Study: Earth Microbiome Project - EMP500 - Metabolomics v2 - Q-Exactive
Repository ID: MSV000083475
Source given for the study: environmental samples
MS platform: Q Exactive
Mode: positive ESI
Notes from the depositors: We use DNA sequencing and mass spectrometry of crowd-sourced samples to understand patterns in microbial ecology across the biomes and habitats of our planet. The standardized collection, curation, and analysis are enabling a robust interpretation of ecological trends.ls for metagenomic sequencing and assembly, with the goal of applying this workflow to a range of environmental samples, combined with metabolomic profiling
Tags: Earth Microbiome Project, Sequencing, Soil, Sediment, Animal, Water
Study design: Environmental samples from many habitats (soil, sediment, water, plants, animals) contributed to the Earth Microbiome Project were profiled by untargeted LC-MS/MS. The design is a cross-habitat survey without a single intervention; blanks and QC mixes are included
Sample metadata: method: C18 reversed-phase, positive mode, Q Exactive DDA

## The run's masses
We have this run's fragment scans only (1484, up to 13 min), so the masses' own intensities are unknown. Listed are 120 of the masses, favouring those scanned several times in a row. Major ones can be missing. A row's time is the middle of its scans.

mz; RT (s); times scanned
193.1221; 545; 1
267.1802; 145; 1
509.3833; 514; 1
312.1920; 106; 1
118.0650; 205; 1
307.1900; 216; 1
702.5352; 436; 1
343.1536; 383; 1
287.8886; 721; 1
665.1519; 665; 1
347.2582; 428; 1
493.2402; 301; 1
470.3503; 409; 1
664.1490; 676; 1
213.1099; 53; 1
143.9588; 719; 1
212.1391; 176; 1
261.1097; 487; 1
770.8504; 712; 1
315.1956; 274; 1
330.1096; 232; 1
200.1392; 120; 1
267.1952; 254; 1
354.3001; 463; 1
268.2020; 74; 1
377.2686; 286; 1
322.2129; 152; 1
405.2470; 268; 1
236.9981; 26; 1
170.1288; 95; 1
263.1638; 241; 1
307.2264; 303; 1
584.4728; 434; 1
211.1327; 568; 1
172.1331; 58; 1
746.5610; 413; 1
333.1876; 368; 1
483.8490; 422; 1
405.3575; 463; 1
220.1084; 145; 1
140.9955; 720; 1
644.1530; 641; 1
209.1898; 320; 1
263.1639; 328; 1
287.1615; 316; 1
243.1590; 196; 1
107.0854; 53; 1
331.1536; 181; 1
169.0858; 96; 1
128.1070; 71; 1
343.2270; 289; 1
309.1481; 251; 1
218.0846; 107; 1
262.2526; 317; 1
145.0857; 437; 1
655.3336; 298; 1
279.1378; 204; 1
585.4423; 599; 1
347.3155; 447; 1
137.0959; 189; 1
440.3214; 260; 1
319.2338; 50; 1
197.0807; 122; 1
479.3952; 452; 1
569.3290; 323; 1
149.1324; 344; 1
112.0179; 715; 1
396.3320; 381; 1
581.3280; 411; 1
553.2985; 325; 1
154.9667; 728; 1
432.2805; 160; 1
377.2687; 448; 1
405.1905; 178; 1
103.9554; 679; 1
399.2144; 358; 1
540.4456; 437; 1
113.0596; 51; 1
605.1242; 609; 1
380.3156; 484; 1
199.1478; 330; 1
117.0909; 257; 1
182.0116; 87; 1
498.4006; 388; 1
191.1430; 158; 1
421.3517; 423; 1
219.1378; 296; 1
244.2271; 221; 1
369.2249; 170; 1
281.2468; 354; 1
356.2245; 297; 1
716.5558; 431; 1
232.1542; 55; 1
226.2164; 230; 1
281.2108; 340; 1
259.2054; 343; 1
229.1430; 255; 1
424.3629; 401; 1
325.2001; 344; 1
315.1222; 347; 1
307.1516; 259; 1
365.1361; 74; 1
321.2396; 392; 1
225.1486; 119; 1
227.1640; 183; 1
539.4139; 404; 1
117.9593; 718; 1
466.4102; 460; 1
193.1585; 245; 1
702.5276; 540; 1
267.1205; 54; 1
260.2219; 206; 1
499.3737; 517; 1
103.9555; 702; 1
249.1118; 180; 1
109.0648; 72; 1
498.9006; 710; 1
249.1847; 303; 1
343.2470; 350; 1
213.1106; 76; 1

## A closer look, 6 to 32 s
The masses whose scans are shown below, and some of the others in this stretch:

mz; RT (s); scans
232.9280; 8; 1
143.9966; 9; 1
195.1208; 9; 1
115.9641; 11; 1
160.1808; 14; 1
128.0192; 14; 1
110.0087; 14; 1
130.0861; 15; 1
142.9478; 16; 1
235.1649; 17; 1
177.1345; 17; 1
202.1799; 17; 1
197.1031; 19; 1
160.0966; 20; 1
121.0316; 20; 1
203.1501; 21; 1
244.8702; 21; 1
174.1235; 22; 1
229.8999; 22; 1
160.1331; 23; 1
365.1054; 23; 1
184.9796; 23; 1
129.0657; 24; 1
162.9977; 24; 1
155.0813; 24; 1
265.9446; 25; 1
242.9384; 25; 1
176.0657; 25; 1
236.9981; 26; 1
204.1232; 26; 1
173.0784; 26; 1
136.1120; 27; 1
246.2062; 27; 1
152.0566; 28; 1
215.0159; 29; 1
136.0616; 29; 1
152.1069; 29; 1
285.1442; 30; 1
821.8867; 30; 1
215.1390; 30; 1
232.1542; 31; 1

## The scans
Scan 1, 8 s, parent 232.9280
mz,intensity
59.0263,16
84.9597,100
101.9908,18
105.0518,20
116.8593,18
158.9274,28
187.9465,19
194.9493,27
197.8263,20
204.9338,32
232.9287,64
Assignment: Reads as inorganic or metal-containing ion. Estimated probability 0.65.

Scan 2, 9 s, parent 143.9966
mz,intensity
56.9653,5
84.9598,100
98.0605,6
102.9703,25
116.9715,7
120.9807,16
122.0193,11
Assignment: Reads as inorganic or metal-containing ion. Estimated probability 0.80.

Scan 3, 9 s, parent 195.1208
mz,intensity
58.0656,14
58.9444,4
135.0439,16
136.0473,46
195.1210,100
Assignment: Ion formula C11H16NO2+; adduct and structure open. The selected precursor is its M+1 isotope peak.

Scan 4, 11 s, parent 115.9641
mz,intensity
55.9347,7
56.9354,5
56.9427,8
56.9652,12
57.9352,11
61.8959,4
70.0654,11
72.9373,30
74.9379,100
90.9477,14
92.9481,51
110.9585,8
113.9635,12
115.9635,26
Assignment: Reads as inorganic or metal-containing ion. Estimated probability 0.80.

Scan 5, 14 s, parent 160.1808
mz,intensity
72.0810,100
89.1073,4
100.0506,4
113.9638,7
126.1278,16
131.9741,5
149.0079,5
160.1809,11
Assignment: Ion formula C8H22N3+; adduct and structure open. Estimated probability 1.00.
Assigned peaks: 72.0810 C4H10N+ (loss of C4H12N2); 160.1809 precursor

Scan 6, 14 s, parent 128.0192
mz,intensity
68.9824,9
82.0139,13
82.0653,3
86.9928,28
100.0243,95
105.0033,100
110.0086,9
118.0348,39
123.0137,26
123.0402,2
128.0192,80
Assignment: Probably not a sample metabolite as such: magnesium adduct ion, MgC3H6NO3+. Estimated probability 0.73.

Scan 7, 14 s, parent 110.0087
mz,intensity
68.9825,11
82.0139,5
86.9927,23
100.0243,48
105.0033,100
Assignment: Probably not a sample metabolite as such: magnesium adduct ion, MgC3H4NO2+. Estimated probability 0.97.

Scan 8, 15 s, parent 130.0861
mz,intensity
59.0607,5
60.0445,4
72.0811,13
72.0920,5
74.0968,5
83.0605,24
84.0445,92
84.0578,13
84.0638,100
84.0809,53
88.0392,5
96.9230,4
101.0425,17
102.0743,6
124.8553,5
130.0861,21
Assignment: Likely formula C6H11NO2 ([M+H]+, ion C6H12NO2+). Estimated probability 0.91.
Assigned peaks: 72.0811 C4H10N+ (loss of C2H2O2); 74.0968 C4H12N+ (loss of C2O2); 84.0445 C4H6NO+ (loss of C2H6O); 84.0809 C5H10N+ (loss of CH2O2); 88.0392 C3H6NO2+ (loss of C3H6); 130.0861 precursor

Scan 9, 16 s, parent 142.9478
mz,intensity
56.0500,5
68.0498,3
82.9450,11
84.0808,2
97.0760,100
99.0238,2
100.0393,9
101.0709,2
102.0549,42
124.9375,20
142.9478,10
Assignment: Mass differences fit H2O to 124.9375.

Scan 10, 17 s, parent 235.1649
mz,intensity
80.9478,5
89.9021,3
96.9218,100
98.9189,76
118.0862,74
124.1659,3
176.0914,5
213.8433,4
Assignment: Best ion formula, uncertain: C10H23N2O4+. A better scan would help confirm this. Much of the strong signal is not assigned to this ion.

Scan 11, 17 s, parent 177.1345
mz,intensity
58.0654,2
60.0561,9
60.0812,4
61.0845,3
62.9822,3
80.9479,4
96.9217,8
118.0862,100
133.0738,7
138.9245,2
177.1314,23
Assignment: Ion formula C6H17N4O2+; adduct and structure open. Another ion of the same compound would help confirm this. Estimated probability 0.96.
Assigned peaks: 118.0862 C5H12NO2+ (loss of CH5N3)

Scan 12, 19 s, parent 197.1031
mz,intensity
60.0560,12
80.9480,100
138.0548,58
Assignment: Best ion formula, uncertain: C8H13N4O2+. Another ion of the same compound would help confirm this.

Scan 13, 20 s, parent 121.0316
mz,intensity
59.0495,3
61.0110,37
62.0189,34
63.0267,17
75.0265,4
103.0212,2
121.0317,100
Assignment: Likely formula C4H8O2S ([M+H]+, ion C4H9O2S+). Estimated probability 0.96.
Assigned peaks: 59.0495 C3H7O+ (loss of CH2OS); 61.0110 C2H5S+ (loss of C2H4O2); 63.0267 C2H7S+ (loss of C2H2O2); 75.0265 C3H7S+ (loss of CH2O2); 103.0212 C4H7OS+ (loss of H2O); 121.0317 precursor

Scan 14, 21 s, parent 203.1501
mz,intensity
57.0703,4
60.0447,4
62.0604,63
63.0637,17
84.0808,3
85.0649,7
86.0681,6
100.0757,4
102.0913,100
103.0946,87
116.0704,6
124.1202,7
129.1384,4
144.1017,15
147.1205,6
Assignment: Best ion formula, uncertain: C8H19N4O2+. Estimated probability 0.78.
Assigned peaks: 60.0447 C2H6NO+; 62.0604 C2H8NO+; 85.0649 C5H9O+; 102.0913 C5H12NO+; 116.0704 C5H10NO2+ (loss of C3H9N3); 144.1017 C7H14NO2+ (loss of CH5N3)

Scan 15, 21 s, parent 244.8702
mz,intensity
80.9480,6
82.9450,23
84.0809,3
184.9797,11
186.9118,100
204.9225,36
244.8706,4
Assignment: Reads as inorganic or metal-containing ion. Estimated probability 0.80.

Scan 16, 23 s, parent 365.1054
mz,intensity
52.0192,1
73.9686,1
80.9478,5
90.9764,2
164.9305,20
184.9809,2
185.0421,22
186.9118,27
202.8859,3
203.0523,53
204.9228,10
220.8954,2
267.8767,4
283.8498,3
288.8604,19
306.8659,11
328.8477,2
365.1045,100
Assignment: Likely formula C12H22O11 ([M+Na]+, ion C12H22NaO11+).

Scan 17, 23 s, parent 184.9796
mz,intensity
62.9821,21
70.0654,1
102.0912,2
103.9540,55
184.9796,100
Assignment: Reads as inorganic or metal-containing ion. Estimated probability 0.65.

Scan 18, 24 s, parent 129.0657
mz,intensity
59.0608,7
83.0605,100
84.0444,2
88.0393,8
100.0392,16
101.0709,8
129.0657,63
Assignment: Likely formula C5H8N2O2 ([M+H]+, ion C5H9N2O2+). Estimated probability 0.85.
Chance of each structure for C5H8N2O2 [M+H]+: 10% 1,2,5,6-tetrahydropyrimidine-6-carboxylic acid, O=C(O)C1CC=NCN1; 8% 1,2,3,6-tetrahydropyrazine-2-carboxylic acid, O=C(O)C1CN=CCN1; 82% other
Assigned peaks: 59.0608 C2H7N2+ (loss of C3H2O2); 83.0605 C4H7N2+ (loss of CH2O2); 88.0393 C3H6NO2+ (loss of C2H3N); 100.0392 C4H6NO2+ (loss of CH3N); 101.0709 C4H9N2O+ (loss of CO); 129.0657 precursor

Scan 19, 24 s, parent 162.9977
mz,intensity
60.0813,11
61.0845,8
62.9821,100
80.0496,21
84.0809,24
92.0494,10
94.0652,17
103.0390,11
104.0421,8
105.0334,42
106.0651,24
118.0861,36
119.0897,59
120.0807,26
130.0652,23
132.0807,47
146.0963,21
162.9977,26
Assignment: No confident match or formula.

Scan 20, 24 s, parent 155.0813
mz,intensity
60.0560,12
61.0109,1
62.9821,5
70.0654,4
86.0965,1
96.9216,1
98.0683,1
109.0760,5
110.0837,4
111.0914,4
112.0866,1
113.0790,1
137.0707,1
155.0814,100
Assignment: Likely formula C7H10N2O2 ([M+H]+, ion C7H11N2O2+). Estimated probability 0.83.
Assigned peaks: 70.0654 C4H8N+ (loss of C3H3NO2); 109.0760 C6H9N2+ (loss of CH2O2); 111.0914 C6H11N2+ (loss of CO2); 137.0707 C7H9N2O+ (loss of H2O); 155.0814 precursor

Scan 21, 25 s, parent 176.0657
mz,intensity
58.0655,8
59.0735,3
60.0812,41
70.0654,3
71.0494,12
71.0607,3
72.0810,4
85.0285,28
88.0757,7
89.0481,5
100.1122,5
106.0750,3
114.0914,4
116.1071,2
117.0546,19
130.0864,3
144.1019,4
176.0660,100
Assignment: By mass alone: 71.0607 C3H7N2+.

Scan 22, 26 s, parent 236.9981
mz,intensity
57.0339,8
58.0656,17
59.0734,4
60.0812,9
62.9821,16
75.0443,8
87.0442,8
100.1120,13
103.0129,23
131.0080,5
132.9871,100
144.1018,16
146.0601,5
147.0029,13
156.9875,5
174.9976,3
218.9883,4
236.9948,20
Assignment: Reads as inorganic or metal-containing ion. Estimated probability 0.80.

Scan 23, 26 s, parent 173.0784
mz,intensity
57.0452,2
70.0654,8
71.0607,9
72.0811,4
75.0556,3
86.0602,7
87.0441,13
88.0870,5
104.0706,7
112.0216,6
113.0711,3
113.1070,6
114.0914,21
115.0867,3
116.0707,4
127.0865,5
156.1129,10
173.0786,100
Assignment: The ion at 87.0441 would be the monomer if this is a proton-bound dimer. By mass alone: 127.0865 C6H11N2O+, 116.0707 C5H10NO2+, 115.0867 C5H11N2O+, 113.0711 C5H9N2O+, 104.0706 C4H10NO2+, 71.0607 C3H7N2+, 70.0654 C4H8N+, 57.0452 C2H5N2+. Commonly read as 70.0654 (proline immonium), though other structures fit.

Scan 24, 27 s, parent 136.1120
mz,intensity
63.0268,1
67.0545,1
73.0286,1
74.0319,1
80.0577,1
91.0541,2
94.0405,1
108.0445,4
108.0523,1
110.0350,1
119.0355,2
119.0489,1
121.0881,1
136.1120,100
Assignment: Best ion formula, uncertain: C9H14N+.

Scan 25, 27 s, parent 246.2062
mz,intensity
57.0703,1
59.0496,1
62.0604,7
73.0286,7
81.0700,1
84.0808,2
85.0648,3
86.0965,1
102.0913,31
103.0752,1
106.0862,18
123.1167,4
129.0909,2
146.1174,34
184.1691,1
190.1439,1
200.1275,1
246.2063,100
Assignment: Likely formula C13H27NO3 ([M+H]+, ion C13H28NO3+). Estimated probability 0.98.
Chance of each structure for C13H27NO3 [M+H]+: 18% CC1(C)CC(O)CC(C)(C)N1CCOCCO (in silico); 5% CC1(C)CC(OCCO)CC(C)(C)N1CCO; 3% CC(C)(O)CON1C(C)(C)CC(O)CC1(C)C; 74% other
Assigned peaks: 62.0604 C2H8NO+; 73.0286 C3H5O2+; 84.0808 C5H10N+; 85.0648 C5H9O+; 102.0913 C5H12NO+; 106.0862 C4H12NO2+; 123.1167 C9H15+; 129.0909 C7H13O2+; 146.1174 C7H16NO2+; 246.2063 precursor

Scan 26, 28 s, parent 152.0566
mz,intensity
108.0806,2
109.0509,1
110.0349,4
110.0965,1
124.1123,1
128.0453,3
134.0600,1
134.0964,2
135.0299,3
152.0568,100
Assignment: Ion formula C5H6N5O+; adduct and structure open.

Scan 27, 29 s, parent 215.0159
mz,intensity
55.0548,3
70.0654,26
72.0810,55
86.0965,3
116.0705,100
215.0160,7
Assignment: No confident match or formula.

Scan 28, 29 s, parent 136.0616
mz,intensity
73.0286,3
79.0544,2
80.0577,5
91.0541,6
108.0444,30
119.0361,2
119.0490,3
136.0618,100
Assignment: Best ion formula, uncertain: C5H6N5+.

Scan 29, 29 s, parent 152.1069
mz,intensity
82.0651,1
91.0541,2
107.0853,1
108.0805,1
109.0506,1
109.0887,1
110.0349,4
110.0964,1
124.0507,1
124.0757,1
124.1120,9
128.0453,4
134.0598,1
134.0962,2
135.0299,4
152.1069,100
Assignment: Ion formula C9H14NO+; adduct and structure open. A better scan would help confirm this. Estimated probability 0.93.
Assigned peaks: 82.0651 C5H8N+ (loss of C4H6O); 91.0541 C7H7+ (loss of C2H7NO); 107.0853 C8H11+ (loss of CH3NO); 108.0805 C7H10N+ (loss of C2H4O); 110.0964 C7H12N+ (loss of C2H2O); 124.0757 C7H10NO+ (loss of C2H4); 124.1120 C8H14N+ (loss of CO); 134.0962 C9H12N+ (loss of H2O); 152.1069 precursor

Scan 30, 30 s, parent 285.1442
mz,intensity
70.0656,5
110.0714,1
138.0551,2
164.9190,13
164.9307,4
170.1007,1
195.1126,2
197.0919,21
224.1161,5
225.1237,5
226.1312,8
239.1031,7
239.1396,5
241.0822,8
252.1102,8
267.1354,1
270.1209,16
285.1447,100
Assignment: [M+H]+ of C13H20N2O5, probably Palythene, CC=CNC1=C(OC)C(=NCC(=O)O)CC(O)(CO)C1. Estimated probability 0.72. Class: Carboxylic acids and derivatives.
Chance of each structure for C13H20N2O5 [M+H]+: 72% Palythene, CC=CNC1=C(OC)C(=NCC(=O)O)CC(O)(CO)C1; 28% other
Assigned peaks: 70.0656 C4H8N+; 138.0551 C7H8NO2+; 195.1126 C10H15N2O2+ (loss of C3H6O3); 197.0919 C9H13N2O3+ (loss of C4H8O2); 224.1161 C11H16N2O3+•; 225.1237 C11H17N2O3+ (loss of C2H4O2); 226.1312 C11H18N2O3+•; 239.1031 C11H15N2O4+ (loss of C2H6O); 239.1396 C12H19N2O3+ (loss of CH2O2); 241.0822 C10H13N2O5+ (loss of C3H8); 252.1102 C12H16N2O4+•; 270.1209 C12H18N2O5+•; 285.1447 precursor

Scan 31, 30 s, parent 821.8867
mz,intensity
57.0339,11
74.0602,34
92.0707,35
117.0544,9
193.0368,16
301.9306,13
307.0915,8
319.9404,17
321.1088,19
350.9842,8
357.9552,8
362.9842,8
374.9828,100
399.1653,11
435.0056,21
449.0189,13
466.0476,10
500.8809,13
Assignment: By mass alone: 117.0544 C5H9O3+, 92.0707 C3H10NO2+, 74.0602 C3H8NO+, 57.0339 C3H5O+.

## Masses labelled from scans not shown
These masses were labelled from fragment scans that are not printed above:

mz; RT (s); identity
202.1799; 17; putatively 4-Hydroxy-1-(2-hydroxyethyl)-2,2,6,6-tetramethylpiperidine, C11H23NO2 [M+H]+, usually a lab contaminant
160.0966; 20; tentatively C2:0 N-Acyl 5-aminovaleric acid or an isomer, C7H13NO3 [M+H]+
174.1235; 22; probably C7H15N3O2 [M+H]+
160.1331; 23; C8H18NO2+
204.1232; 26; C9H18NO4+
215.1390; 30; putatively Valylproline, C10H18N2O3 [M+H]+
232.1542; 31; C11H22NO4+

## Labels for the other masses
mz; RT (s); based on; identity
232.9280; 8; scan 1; probably an inorganic or metal-containing ion
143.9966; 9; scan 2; probably an inorganic or metal-containing ion
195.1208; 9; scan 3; perhaps an isotope peak of C11H16NO2+
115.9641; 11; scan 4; probably an inorganic or metal-containing ion
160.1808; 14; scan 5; C8H22N3+
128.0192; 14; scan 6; probably a magnesium adduct ion
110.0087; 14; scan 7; probably a magnesium adduct ion
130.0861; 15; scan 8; probably C6H11NO2 [M+H]+
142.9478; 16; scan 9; unlabelled
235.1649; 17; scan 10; tentatively C10H23N2O4+ (the spectrum may be mixed)
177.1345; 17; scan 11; probably C6H17N4O2+
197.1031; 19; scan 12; tentatively C8H13N4O2+
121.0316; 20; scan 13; probably C4H8O2S [M+H]+
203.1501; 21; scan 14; tentatively C8H19N4O2+
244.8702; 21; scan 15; probably an inorganic or metal-containing ion
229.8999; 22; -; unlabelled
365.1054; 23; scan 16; probably C12H22O11 [M+Na]+
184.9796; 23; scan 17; probably an inorganic or metal-containing ion
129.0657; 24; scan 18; probably C5H8N2O2 [M+H]+
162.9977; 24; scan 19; unlabelled
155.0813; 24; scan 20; probably C7H10N2O2 [M+H]+
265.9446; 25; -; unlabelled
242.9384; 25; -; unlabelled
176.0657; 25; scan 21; unlabelled
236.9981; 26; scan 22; probably an inorganic or metal-containing ion
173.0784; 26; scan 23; unlabelled
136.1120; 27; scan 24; tentatively C9H14N+
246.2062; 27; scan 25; probably C13H27NO3 [M+H]+
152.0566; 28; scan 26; probably C5H6N5O+
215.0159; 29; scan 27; unlabelled
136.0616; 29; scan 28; tentatively C5H6N5+
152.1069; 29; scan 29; probably C9H14NO+
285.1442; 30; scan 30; likely Palythene, C13H20N2O5 [M+H]+
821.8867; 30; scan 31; unlabelled